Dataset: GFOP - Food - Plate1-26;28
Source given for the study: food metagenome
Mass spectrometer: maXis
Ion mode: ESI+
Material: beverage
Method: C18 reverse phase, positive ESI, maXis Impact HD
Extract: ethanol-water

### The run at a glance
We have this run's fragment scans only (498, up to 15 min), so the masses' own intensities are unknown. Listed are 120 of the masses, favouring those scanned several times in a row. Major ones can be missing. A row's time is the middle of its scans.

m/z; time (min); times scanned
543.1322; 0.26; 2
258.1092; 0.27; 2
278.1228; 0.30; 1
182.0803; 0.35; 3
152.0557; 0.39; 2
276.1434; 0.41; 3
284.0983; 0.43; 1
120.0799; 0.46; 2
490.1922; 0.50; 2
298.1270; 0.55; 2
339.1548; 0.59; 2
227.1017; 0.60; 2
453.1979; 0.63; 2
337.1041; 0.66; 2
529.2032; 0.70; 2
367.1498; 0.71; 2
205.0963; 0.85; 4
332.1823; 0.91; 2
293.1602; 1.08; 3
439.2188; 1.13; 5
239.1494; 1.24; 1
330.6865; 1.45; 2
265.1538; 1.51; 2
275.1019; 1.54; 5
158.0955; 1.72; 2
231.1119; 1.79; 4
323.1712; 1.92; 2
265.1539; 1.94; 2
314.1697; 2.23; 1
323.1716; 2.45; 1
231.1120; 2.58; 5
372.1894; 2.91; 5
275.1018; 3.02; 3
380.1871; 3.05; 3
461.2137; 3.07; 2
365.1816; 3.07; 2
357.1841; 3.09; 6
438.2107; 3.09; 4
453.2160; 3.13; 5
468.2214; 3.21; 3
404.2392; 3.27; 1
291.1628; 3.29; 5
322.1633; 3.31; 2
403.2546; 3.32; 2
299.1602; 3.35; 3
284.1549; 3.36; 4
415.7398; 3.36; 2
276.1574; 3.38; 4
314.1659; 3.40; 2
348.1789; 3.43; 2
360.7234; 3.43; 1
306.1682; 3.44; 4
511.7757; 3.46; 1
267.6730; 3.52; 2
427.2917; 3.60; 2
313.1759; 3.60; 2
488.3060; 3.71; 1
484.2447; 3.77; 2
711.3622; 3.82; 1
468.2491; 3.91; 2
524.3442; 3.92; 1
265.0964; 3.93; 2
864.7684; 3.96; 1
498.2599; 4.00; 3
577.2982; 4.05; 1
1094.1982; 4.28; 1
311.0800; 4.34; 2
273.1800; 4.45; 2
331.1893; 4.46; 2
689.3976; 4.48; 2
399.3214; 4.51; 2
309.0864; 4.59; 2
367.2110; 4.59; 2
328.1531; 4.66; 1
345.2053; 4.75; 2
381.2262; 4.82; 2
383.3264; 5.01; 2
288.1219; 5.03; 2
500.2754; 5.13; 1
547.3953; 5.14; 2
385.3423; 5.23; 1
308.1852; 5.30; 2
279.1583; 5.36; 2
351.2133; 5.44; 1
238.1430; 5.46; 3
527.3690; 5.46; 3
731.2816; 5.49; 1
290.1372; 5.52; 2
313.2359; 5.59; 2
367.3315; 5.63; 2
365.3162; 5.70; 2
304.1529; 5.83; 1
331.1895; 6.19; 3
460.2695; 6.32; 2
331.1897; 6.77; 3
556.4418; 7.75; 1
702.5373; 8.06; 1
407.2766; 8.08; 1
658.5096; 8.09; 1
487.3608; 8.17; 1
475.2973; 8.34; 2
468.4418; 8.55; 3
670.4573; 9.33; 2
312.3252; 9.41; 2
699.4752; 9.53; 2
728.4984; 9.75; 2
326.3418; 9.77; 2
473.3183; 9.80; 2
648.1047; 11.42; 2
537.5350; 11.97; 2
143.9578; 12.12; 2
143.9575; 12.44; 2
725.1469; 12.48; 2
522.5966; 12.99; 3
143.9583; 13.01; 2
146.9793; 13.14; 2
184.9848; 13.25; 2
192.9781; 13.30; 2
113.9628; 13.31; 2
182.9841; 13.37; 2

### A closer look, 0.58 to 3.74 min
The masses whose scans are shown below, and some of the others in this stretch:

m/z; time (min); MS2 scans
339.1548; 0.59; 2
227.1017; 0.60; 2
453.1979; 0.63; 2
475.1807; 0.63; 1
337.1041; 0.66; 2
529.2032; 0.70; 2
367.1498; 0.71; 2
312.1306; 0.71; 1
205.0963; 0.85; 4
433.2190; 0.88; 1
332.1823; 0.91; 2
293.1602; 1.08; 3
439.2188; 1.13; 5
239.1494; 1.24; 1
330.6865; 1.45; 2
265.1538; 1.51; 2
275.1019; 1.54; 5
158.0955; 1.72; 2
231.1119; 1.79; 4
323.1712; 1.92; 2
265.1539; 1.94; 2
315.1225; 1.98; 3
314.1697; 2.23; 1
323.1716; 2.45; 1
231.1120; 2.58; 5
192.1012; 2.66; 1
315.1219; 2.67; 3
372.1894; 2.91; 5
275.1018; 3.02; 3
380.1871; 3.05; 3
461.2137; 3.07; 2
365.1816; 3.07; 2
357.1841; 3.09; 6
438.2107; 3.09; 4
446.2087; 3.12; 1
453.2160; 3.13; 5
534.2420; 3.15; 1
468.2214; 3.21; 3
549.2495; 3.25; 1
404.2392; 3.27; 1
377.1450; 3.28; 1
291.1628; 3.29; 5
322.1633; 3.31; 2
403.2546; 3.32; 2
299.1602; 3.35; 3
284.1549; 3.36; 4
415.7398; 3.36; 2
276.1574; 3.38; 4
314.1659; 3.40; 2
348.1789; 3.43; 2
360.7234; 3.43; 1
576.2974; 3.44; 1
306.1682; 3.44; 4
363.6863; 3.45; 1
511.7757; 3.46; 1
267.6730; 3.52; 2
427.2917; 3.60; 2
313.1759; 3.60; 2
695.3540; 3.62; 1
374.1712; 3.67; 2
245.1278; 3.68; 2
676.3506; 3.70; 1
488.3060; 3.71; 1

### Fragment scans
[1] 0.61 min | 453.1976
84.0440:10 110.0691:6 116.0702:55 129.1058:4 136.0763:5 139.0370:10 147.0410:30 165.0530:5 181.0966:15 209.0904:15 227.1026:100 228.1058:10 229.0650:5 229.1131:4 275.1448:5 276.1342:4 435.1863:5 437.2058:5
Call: Best ion formula, uncertain: C20H29N4O8+. (p = 0.81).
Peak assignments: m/z 435.1863 C20H27N4O7+; m/z 229.1131 C5H17N4O6+; m/z 229.0650 C5H13N2O8+; m/z 227.1026 C10H15N2O4+; m/z 209.0904 C10H13N2O3+; m/z 181.0966 C9H13N2O2+; m/z 165.0530 C9H9O3+; m/z 147.0410 C7H5N3O+•; m/z 116.0702 C5H10NO2+; m/z 84.0440 C4H6NO+

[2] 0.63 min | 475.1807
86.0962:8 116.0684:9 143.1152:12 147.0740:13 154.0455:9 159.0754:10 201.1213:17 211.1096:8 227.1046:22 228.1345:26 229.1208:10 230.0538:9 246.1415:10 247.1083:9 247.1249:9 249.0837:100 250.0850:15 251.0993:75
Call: [2M+Na]+ of C10H14N2O4; a weak lead is PyroGlu-Pro, O=C1CCC(C(=O)N2CCCC2C(=O)O)N1 or something close to it. This ion alone may not settle the call. (p = 0.61).
Peak assignments: m/z 247.1249 C8H20N2NaO5+; m/z 247.1083 C16H16NaO+; m/z 230.0538 C11H8N3O3+; m/z 229.1208 C15H17O2+; m/z 228.1345 C13H19NNaO+; m/z 227.1046 C15H15O2+; m/z 211.1096 C15H15O+; m/z 201.1213 C9H17N2O3+; m/z 159.0754 C6H11N2O3+; m/z 86.0962 C5H12N+

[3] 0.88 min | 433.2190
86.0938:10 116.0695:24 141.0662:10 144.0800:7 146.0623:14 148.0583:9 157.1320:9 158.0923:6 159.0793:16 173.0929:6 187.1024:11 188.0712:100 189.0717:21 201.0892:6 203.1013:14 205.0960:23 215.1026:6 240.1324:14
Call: Fragments with one fitting formula: 144.0800 C10H10N+, 116.0695 C5H10NO2+.

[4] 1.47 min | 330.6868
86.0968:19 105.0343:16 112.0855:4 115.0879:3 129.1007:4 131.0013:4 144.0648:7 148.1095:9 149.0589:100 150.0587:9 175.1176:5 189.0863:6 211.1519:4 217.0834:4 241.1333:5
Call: Fragments with one fitting formula: 86.0968 C5H12N+. Often a marker: 86.0968 (leucine or isoleucine immonium); isomers are possible.

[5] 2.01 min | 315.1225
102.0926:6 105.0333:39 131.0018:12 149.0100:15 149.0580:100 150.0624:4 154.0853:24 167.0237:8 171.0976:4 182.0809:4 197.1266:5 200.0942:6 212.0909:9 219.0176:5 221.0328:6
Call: [M+H]+ of C18H18O5: Diethylene glycol dibenzoate, O=C(OCCOCCOC(=O)c1ccccc1)c1ccccc1, or an isomer much like it. (p = 0.91).
Peak assignments: m/z 149.0580 C9H9O2+; m/z 105.0333 C7H5O+
Candidates for C18H18O5 [M+H]+, with the chance of each: Diethylene glycol dibenzoate, O=C(OCCOCCOC(=O)c1ccccc1)c1ccccc1 (0.40); something else (0.60)

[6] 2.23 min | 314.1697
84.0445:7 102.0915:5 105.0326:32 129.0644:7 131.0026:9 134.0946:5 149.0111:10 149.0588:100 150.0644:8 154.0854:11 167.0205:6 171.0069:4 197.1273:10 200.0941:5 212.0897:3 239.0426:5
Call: Best ion formula, uncertain: C14H24N3O5+. The call may need more than this one scan. (p = 0.67).
Peak assignments: m/z 197.1273 C10H17N2O2+; m/z 154.0854 C8H12NO2+; m/z 149.0588 C9H9O2+; m/z 134.0946 C9H12N+; m/z 129.0644 C5H9N2O2+; m/z 105.0326 C7H5O+; m/z 102.0915 C5H12NO+; m/z 84.0445 C4H6NO+
Candidates for C14H23N3O5 [M+H]+, with the chance of each: Thr-Pro-Pro, CC(O)C(N)C(=O)N1CCCC1C(=O)N1CCCC1C(=O)O (0.45); something else (0.55)

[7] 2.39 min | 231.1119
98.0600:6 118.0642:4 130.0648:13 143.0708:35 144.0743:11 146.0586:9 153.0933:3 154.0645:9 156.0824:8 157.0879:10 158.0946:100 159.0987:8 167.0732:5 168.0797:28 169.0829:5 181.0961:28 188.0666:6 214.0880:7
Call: [M+H]+ of Tetrahydroharman-3-carboxylic acid (C13H14N2O2); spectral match. CC1NC(C(=O)O)Cc2c1[nH]c1ccccc21.
Peak assignments: m/z 168.0797 C12H10N+; m/z 158.0946 C11H12N+; m/z 157.0879 C11H11N+•; m/z 154.0645 C11H8N+; m/z 146.0586 C9H8NO+; m/z 130.0648 C9H8N+ indolylmethyl (quinolinium); m/z 118.0642 C8H8N+

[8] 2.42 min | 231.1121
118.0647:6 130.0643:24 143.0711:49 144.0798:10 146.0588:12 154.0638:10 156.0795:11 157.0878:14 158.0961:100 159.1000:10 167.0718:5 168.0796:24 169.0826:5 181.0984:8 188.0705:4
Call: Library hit: Tetrahydroharman-3-carboxylic acid; C13H14N2O2; [M+H]+; CC1NC(C(=O)O)Cc2c1[nH]c1ccccc21.
Peak assignments: m/z 188.0705 C11H10NO2+; m/z 168.0796 C12H10N+; m/z 158.0961 C11H12N+; m/z 157.0878 C11H11N+•; m/z 156.0795 C11H10N+; m/z 154.0638 C11H8N+; m/z 146.0588 C9H8NO+; m/z 144.0798 C10H10N+; m/z 143.0711 C10H9N+•; m/z 130.0643 C9H8N+ indolylmethyl (quinolinium); m/z 118.0647 C8H8N+

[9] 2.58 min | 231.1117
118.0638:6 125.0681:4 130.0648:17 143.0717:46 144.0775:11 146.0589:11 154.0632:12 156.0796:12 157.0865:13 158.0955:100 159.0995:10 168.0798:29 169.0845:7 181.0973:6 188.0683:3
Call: [M+H]+ of Tetrahydroharman-3-carboxylic acid (C13H14N2O2); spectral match. CC1NC(C(=O)O)Cc2c1[nH]c1ccccc21.
Peak assignments: m/z 188.0683 C11H10NO2+; m/z 168.0798 C12H10N+; m/z 158.0955 C11H12N+; m/z 157.0865 C11H11N+•; m/z 156.0796 C11H10N+; m/z 154.0632 C11H8N+; m/z 146.0589 C9H8NO+; m/z 143.0717 C10H9N+•; m/z 130.0648 C9H8N+ indolylmethyl (quinolinium); m/z 118.0638 C8H8N+

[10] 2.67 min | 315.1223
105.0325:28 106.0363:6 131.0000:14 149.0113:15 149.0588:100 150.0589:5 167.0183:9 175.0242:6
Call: [M+H]+ of C18H18O5: Diethylene glycol dibenzoate, O=C(OCCOCCOC(=O)c1ccccc1)c1ccccc1, or an isomer much like it. (p = 0.94).
Peak assignments: m/z 149.0588 C9H9O2+; m/z 105.0325 C7H5O+
Candidates for C18H18O5 [M+H]+, with the chance of each: Diethylene glycol dibenzoate, O=C(OCCOCCOC(=O)c1ccccc1)c1ccccc1 (0.41); something else (0.59)

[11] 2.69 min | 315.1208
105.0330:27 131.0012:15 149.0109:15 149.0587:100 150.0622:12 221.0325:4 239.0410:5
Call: [M+H]+ of C18H18O5: Diethylene glycol dibenzoate, O=C(OCCOCCOC(=O)c1ccccc1)c1ccccc1, or an isomer much like it. (p = 0.94).
Peak assignments: m/z 149.0587 C9H9O2+; m/z 105.0330 C7H5O+
Candidates for C18H18O5 [M+H]+, with the chance of each: Diethylene glycol dibenzoate, O=C(OCCOCCOC(=O)c1ccccc1)c1ccccc1 (0.41); something else (0.59)

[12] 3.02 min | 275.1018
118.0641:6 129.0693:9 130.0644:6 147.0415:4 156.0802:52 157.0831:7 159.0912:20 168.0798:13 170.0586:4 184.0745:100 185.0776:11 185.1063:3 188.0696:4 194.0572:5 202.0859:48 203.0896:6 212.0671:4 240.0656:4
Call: Formula C14H14N2O4 ([M+H]+), rings plus double bonds: 9. No structure assigned.
Peak assignments: m/z 202.0859 C12H12NO2+; m/z 188.0696 C11H10NO2+; m/z 168.0798 C12H10N+; m/z 159.0912 C10H11N2+; m/z 156.0802 C11H10N+; m/z 130.0644 C9H8N+; m/z 129.0693 C10H9+; m/z 118.0641 C8H8N+

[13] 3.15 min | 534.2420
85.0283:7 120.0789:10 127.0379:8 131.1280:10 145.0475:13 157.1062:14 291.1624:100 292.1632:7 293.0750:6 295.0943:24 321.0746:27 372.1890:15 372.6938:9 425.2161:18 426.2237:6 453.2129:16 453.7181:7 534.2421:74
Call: Precursor loses C6H10O5 to 372.1890. Fragments with one fitting formula: 131.1280 C5H15N4+, 85.0283 C4H5O2+.

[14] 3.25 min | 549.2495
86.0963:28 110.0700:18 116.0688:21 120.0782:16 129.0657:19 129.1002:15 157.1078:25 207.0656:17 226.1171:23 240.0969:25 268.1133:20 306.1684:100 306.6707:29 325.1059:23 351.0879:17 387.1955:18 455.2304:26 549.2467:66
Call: Precursor loses C6H10O5 to 387.1955. Fragments with one fitting formula: 116.0688 C5H10NO2+, 110.0700 C5H8N3+, 86.0963 C5H12N+. Often a marker: 110.0700 (histidine immonium), 86.0963 (leucine or isoleucine immonium); isomers are possible.

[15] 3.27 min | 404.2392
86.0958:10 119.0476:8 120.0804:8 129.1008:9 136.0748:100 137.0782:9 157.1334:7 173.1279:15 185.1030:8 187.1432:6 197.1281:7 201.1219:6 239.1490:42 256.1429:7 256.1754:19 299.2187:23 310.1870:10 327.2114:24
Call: Fragments with one fitting formula: 157.1334 C8H17N2O+, 120.0804 C8H10N+, 86.0958 C5H12N+.

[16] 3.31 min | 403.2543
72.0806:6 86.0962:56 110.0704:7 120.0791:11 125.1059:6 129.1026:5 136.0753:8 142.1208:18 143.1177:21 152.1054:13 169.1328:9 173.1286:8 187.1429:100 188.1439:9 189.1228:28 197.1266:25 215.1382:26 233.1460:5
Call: Ion C18H35N4O6+, likely [M+H]+ of C18H34N4O6; structure open. (p = 0.79).
Peak assignments: m/z 215.1382 C10H19N2O3+; m/z 197.1266 C10H17N2O2+; m/z 189.1228 C8H17N2O3+; m/z 187.1429 C9H19N2O2+; m/z 169.1328 C9H17N2O+; m/z 152.1054 C9H14NO+; m/z 143.1177 C7H15N2O+; m/z 142.1208 C8H16NO+; m/z 136.0753 C8H10NO+; m/z 125.1059 C7H13N2+; m/z 120.0791 C8H10N+; m/z 110.0704 C5H8N3+; m/z 86.0962 C5H12N+; m/z 72.0806 C4H10N+

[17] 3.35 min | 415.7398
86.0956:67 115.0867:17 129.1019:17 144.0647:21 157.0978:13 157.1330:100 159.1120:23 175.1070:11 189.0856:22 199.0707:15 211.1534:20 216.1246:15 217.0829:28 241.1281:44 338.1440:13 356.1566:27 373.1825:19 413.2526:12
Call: Fragments with one fitting formula: 157.1330 C8H17N2O+, 144.0647 C6H10NO3+, 129.1019 C6H13N2O+, 115.0867 C5H11N2O+, 86.0956 C5H12N+. Often a marker: 86.0956 (leucine or isoleucine immonium); isomers are possible.

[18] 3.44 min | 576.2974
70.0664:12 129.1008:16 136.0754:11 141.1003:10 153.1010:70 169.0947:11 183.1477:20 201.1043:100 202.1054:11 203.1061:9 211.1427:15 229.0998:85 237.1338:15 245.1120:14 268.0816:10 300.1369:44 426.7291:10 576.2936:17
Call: Fragments with one fitting formula: 136.0754 C8H10NO+.

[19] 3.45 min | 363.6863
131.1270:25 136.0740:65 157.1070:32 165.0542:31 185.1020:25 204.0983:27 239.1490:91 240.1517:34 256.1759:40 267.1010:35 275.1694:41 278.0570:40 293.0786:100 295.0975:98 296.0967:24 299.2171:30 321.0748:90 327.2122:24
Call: Fragments with one fitting formula: 157.1070 C6H13N4O+.

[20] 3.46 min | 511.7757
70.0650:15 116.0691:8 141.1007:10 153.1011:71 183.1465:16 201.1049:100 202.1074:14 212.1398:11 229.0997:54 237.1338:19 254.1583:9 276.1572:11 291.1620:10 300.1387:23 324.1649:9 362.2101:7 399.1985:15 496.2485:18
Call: Fragments with one fitting formula: 116.0691 C5H10NO2+, 70.0650 C4H8N+. Often a marker: 70.0650 (proline immonium); isomers are possible.

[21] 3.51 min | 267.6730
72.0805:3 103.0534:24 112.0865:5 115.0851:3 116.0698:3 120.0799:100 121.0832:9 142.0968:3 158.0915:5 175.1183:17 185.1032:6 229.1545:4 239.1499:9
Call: Unassigned.

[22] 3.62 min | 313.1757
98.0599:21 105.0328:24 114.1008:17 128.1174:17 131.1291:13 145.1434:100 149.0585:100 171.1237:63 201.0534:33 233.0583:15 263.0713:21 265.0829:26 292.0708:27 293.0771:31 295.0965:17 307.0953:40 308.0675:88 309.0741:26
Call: Fragments with one fitting formula: 145.1434 C6H17N4+, 131.1291 C5H15N4+, 114.1008 C5H12N3+, 98.0599 C5H8NO+.

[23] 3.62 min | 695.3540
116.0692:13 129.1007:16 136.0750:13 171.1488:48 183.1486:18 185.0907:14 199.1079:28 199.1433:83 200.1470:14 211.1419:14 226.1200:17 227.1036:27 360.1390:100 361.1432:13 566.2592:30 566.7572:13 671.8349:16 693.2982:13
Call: Fragments with one fitting formula: 171.1488 C9H19N2O+, 116.0692 C5H10NO2+.

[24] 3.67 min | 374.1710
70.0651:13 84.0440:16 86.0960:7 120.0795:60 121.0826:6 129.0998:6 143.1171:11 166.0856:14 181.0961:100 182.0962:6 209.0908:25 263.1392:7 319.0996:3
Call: Ion C19H24N3O5+, likely [M+H]+ of C19H23N3O5; structure open. (p = 0.73).
Peak assignments: m/z 209.0908 C10H13N2O3+; m/z 182.0962 C13H12N+; m/z 181.0961 C9H13N2O2+; m/z 166.0856 C9H12NO2+; m/z 143.1171 C7H15N2O+; m/z 120.0795 C8H10N+; m/z 86.0960 C5H12N+; m/z 84.0440 C4H6NO+; m/z 70.0651 C4H8N+
Candidates for C19H23N3O5 [M+H]+, with the chance of each: O=C1CCC(C(=O)N2CCCC2C(=O)NC(Cc2ccccc2)C(=O)O)N1 (in silico) (0.12); O=C1CCC(C(=O)NC(Cc2ccccc2)C(=O)N2CCCC2C(=O)O)N1 (0.05); something else (0.83)

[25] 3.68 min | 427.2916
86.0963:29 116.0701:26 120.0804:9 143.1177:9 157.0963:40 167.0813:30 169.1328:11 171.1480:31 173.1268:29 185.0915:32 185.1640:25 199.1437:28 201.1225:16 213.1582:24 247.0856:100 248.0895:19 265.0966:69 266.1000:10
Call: Ion C21H39N4O5+, likely [M+H]+ of C21H38N4O5; structure open. (p = 0.75).
Peak assignments: m/z 213.1582 C11H21N2O2+; m/z 201.1225 C9H17N2O3+; m/z 199.1437 C10H19N2O2+; m/z 185.1640 C10H21N2O+; m/z 185.0915 C8H13N2O3+; m/z 173.1268 C8H17N2O2+; m/z 171.1480 C9H19N2O+; m/z 169.1328 C9H17N2O+; m/z 167.0813 C8H11N2O2+; m/z 157.0963 C7H13N2O2+; m/z 143.1177 C7H15N2O+; m/z 120.0804 C8H10N+; m/z 116.0701 C5H10NO2+; m/z 86.0963 C5H12N+

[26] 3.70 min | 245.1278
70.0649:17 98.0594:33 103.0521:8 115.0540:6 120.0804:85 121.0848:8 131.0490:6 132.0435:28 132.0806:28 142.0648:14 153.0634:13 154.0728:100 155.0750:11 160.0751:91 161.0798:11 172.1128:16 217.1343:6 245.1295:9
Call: Ion formula C14H17N2O2+; adduct and structure open. (p = 1.00).
Peak assignments: m/z 245.1295 C14H17N2O2+ precursor; m/z 160.0751 C10H10NO+; m/z 154.0728 C7H10N2O2+•; m/z 142.0648 C10H8N+; m/z 132.0806 C9H10N+; m/z 132.0435 C8H6NO+; m/z 131.0490 C9H7O+; m/z 120.0804 C8H10N+; m/z 115.0540 C9H7+; m/z 98.0594 C5H8NO+; m/z 70.0649 C4H8N+

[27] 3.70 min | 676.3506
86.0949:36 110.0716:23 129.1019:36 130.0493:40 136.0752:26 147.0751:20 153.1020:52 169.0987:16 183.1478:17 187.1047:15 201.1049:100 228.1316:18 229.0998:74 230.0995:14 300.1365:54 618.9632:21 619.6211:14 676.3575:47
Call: Fragments with one fitting formula: 153.1020 C8H13N2O+, 147.0751 C5H11N2O3+, 136.0752 C8H10NO+, 130.0493 C5H8NO3+, 129.1019 C6H13N2O+, 86.0949 C5H12N+. Often a marker: 136.0752 (tyrosine immonium), 86.0949 (leucine or isoleucine immonium); isomers are possible.

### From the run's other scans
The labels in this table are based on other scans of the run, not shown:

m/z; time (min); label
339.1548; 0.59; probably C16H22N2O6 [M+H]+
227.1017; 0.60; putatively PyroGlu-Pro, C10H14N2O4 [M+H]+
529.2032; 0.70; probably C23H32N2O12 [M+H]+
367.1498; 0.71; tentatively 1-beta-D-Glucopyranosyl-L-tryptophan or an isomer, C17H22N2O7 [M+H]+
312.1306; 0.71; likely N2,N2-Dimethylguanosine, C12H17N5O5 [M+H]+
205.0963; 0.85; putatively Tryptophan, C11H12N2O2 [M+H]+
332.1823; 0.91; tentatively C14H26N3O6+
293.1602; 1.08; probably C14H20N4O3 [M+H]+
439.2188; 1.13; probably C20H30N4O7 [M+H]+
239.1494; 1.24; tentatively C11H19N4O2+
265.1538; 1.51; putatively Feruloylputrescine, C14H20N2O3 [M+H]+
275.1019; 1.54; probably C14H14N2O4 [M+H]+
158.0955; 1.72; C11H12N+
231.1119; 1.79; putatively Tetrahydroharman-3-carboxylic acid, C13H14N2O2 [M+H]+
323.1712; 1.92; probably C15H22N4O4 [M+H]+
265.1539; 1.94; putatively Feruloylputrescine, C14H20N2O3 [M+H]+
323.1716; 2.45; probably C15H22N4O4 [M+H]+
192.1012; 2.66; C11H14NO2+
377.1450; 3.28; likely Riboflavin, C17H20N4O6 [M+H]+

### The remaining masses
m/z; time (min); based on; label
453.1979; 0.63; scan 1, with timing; probably [2M+H]+ of the molecule that gives 227.1017 (putatively PyroGlu-Pro)
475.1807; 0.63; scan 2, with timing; probably [2M+Na]+ of the molecule that gives 227.1017 (putatively PyroGlu-Pro)
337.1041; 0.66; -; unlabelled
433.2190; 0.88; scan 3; unlabelled
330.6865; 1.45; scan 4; unlabelled
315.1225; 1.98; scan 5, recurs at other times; Diethylene glycol dibenzoate or an isomer, C18H18O5 [M+H]+, usually a lab contaminant (perhaps background, or a peak's tail)
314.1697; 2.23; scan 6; tentatively C14H24N3O5+
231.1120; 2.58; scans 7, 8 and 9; putatively Tetrahydroharman-3-carboxylic acid, C13H14N2O2 [M+H]+
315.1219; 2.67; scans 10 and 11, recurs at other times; Diethylene glycol dibenzoate or an isomer, C18H18O5 [M+H]+, usually a lab contaminant (perhaps background, or a peak's tail)
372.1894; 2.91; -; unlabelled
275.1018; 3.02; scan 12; probably C14H14N2O4 [M+H]+
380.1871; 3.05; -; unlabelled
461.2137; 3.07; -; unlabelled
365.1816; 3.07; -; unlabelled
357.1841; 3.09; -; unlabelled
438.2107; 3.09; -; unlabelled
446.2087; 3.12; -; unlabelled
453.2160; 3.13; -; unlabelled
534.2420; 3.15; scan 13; unlabelled
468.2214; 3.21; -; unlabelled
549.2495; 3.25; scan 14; unlabelled
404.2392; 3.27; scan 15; unlabelled
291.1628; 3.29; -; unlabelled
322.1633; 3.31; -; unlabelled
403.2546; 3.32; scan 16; probably C18H34N4O6 [M+H]+
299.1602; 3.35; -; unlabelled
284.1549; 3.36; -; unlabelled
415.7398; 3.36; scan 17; unlabelled
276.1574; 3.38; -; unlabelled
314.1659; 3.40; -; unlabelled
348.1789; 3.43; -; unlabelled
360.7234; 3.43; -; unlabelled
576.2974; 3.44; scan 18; unlabelled
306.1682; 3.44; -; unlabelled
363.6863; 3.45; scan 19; unlabelled
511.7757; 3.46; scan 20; unlabelled
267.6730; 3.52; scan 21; unlabelled
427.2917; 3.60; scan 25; probably C21H38N4O5 [M+H]+
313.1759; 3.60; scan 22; unlabelled
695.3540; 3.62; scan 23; unlabelled
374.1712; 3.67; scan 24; probably C19H23N3O5 [M+H]+
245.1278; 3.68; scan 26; C14H17N2O2+
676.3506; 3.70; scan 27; unlabelled
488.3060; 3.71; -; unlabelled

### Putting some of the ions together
- At 0.60 min, 3 masses probably come from one molecule, putatively PyroGlu-Pro (C10H14N2O4): 227.1017 [M+H]+, 453.1979 [2M+H]+ and 475.1807 [2M+Na]+.